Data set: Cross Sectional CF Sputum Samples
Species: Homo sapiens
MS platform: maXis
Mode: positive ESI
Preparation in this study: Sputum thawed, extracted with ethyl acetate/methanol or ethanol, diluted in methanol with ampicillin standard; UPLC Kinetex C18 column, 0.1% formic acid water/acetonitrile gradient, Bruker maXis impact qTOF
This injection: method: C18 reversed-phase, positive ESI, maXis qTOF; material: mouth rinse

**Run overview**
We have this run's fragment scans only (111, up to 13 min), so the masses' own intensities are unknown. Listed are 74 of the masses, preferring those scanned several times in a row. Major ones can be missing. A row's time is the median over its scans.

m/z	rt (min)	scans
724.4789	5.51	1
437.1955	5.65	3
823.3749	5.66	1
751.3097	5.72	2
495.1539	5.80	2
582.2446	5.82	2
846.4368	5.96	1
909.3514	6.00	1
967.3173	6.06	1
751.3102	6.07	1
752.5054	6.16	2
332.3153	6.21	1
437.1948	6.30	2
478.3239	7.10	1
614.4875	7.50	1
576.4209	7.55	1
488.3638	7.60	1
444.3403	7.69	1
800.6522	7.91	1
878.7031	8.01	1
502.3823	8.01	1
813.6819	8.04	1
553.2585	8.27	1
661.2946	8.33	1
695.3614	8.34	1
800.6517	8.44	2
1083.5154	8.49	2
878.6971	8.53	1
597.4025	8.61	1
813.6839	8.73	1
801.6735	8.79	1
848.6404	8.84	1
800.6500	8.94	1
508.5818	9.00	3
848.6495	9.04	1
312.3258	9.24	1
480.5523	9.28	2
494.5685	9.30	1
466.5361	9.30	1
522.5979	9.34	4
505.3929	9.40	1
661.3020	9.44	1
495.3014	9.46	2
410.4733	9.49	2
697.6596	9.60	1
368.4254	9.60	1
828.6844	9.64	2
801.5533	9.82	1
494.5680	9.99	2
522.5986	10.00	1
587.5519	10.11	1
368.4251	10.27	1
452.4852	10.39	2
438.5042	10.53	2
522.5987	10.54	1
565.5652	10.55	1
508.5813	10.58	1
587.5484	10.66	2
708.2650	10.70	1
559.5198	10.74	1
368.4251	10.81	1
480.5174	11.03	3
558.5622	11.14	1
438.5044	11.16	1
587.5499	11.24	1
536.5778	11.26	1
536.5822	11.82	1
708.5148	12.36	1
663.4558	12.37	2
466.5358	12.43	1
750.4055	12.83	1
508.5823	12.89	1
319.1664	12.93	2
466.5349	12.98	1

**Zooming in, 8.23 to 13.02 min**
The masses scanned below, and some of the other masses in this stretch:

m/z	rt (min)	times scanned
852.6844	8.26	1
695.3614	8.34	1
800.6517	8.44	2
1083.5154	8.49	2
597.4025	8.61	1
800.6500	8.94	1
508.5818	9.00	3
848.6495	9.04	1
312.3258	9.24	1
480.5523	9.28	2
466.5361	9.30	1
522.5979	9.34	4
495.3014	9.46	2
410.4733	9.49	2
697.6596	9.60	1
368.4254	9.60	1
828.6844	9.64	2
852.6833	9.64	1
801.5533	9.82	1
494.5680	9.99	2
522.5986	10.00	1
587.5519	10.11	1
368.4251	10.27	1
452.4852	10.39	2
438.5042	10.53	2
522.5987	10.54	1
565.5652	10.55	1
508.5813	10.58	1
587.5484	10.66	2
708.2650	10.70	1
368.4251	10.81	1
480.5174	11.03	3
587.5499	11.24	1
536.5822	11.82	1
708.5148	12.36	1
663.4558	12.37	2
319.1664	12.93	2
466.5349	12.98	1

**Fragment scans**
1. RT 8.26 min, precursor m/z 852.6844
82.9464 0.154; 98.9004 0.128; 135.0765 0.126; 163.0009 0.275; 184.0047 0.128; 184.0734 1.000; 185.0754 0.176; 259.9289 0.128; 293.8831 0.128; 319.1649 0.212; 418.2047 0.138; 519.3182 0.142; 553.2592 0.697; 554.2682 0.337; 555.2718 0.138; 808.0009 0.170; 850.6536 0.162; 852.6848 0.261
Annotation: ether phosphatidylcholine; PC O-42:4; C50H94NO7P; [M+H]+. Only the total of carbons and double bonds is known.

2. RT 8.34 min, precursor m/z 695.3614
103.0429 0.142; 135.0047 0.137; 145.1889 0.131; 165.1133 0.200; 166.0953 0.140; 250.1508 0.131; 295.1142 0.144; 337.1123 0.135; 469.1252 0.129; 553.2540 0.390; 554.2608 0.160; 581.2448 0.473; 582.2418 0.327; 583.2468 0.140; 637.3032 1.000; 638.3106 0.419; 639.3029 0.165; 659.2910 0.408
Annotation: Losses from the precursor: C4H8 to 639.3029.

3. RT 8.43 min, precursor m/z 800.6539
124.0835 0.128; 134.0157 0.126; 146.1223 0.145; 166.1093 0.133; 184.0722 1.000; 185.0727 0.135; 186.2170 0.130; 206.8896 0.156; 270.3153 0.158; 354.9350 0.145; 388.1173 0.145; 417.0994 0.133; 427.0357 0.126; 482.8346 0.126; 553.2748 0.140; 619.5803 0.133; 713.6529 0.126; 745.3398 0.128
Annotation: Fragments: 270.3153 C18H40N+, 184.0722 C5H15NO4P+. Lipid: PC O-38:2 (C46H90NO7P, [M+H]+). Sum composition; the individual chains are not resolved.

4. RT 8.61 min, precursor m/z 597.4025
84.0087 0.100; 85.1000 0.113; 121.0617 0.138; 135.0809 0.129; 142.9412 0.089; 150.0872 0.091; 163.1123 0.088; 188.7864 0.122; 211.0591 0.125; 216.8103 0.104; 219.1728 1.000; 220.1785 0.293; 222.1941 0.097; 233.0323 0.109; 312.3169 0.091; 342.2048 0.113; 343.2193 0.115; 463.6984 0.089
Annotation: By mass alone: 163.1123 C11H15O+, 135.0809 C9H11O+, 84.0087 C3H2NO2+.

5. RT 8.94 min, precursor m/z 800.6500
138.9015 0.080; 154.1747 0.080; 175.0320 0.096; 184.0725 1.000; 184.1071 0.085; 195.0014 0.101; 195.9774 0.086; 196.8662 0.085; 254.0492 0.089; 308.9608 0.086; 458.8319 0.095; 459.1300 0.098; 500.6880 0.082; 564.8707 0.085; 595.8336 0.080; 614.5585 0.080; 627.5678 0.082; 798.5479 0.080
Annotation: [M+H]+ of PC O-38:2, C46H90NO7P (rule-based lipid annotation). Sum composition; the individual chains are not resolved.

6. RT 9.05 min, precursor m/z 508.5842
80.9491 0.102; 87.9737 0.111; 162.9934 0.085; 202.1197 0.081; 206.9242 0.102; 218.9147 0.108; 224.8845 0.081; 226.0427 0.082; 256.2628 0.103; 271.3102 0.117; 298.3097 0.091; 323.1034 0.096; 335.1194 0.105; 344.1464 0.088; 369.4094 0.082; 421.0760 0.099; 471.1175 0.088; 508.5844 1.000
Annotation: Best ion formula, uncertain: C35H74N+. A better scan would help confirm this.

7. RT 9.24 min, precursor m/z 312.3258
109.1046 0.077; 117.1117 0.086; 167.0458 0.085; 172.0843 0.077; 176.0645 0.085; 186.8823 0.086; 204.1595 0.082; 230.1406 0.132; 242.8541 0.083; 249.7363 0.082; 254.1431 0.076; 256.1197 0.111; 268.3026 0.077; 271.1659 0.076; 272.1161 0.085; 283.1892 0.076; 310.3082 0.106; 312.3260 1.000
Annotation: Best ion formula, uncertain: C20H42NO+.

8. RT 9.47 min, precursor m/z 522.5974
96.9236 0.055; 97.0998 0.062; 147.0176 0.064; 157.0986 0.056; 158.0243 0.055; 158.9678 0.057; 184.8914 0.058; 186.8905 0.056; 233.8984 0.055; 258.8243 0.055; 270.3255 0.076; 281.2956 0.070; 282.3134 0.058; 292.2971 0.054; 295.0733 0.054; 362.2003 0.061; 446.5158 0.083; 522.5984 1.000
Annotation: Best ion formula, uncertain: C36H76N+.

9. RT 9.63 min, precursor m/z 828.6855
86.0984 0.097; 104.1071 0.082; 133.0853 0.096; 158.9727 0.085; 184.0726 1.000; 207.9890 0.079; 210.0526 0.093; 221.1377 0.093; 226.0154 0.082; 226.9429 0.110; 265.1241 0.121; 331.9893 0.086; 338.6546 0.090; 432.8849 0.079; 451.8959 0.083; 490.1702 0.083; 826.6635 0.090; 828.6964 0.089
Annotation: ether phosphatidylcholine; PC O-40:2; C48H94NO7P; [M+H]+. Only the total of carbons and double bonds is known.

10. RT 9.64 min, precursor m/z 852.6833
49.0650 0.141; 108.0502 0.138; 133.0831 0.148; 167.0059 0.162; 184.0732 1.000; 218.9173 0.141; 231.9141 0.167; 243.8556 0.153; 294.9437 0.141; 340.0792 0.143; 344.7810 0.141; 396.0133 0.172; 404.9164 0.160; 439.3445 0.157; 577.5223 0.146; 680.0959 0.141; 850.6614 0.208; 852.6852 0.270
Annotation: Fragment formulas: 577.5223 C37H69O4+, 184.0732 C5H15NO4P+. Lipid: PC O-42:4 (C50H94NO7P, [M+H]+). Only the total of carbons and double bonds is known.

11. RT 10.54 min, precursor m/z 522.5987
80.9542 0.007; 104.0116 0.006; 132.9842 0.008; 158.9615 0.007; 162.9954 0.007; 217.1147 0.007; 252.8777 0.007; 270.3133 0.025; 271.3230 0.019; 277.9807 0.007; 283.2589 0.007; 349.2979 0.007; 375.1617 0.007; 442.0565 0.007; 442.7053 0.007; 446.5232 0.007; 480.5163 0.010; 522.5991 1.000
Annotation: Best ion formula, uncertain: C36H76N+. This spectrum alone may not be enough to confirm it.

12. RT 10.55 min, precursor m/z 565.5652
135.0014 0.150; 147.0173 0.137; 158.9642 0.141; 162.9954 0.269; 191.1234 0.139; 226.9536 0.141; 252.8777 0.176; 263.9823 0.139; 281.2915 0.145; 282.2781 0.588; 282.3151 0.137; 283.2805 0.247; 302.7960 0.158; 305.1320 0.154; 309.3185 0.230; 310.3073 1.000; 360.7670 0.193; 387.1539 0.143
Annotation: Best ion formula, uncertain: C36H73N2O2+. Much of the strong signal is not assigned to this ion.

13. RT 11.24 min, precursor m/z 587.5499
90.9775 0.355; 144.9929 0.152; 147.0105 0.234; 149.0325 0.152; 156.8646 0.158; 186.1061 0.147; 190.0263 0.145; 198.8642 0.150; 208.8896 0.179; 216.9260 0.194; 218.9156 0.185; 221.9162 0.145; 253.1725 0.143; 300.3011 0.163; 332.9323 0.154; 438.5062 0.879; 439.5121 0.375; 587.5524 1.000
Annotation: Best ion formula, uncertain: C38H71N2O2+. Much of the strong signal is not assigned to this ion.

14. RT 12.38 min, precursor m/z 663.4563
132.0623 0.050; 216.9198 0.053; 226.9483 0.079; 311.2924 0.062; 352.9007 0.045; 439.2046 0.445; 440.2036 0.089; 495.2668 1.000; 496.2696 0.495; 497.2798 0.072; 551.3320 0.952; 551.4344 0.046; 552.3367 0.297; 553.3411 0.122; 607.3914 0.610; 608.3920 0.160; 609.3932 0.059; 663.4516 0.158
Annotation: Neutral losses: C4H8 (butene) to 607.3914. Formula C42H63O4P, ion [M+H]+. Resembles Tris(2,4-di-tert-butylphenyl)phosphate (CC(C)(C)c1ccc(OP(=O)(Oc2ccc(C(C)(C)C)cc2C(C)(C)C)Oc2ccc(C(C)(C)C)cc2C(C)(C)C)c(C(C)(C)C)c1) but not peak for peak; possibly an isomer.

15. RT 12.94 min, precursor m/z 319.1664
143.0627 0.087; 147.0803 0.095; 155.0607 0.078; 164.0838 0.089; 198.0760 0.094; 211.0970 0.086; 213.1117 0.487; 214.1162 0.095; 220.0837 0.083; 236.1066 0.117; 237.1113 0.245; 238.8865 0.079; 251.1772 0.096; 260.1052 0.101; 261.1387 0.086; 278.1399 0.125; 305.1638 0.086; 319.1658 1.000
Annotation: Best ion formula, uncertain: C18H19N6+. A better scan would help confirm this.

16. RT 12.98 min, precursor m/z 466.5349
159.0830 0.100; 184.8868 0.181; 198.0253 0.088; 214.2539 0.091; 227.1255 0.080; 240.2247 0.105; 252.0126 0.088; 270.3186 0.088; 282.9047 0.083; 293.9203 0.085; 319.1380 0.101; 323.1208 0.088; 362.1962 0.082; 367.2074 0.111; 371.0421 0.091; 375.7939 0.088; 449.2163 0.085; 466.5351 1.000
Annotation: Best ion formula, uncertain: C32H68N+.

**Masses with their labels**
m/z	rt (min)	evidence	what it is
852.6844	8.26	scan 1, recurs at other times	PC O-42:4, C50H94NO7P [M+H]+ (perhaps background, or a peak's tail)
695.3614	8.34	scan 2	unlabelled
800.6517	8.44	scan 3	PC O-38:2, C46H90NO7P [M+H]+
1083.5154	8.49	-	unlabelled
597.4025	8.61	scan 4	unlabelled
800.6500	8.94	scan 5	PC O-38:2, C46H90NO7P [M+H]+
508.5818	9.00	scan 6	tentatively C35H74N+
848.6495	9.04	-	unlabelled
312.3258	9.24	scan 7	tentatively C20H42NO+
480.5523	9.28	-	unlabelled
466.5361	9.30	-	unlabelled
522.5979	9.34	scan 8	tentatively C36H76N+
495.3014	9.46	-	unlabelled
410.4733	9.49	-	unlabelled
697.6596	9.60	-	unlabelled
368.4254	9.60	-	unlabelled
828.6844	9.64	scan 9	PC O-40:2, C48H94NO7P [M+H]+
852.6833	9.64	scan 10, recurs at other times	PC O-42:4, C50H94NO7P [M+H]+ (perhaps background, or a peak's tail)
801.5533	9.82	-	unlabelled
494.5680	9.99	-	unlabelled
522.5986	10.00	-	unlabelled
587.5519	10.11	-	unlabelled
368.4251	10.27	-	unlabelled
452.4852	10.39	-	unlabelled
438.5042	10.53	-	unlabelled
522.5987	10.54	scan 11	tentatively C36H76N+
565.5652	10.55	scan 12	tentatively C36H73N2O2+ (the spectrum may be mixed)
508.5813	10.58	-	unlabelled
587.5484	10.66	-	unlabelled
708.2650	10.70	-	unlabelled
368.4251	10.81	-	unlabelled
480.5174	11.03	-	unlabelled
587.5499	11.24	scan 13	tentatively C38H71N2O2+ (the spectrum may be mixed)
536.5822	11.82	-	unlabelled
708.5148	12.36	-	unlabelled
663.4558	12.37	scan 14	tentatively Tris(2,4-di-tert-butylphenyl)phosphate or an isomer, C42H63O4P [M+H]+, usually a lab contaminant
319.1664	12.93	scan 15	tentatively C18H19N6+
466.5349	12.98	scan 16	tentatively C32H68N+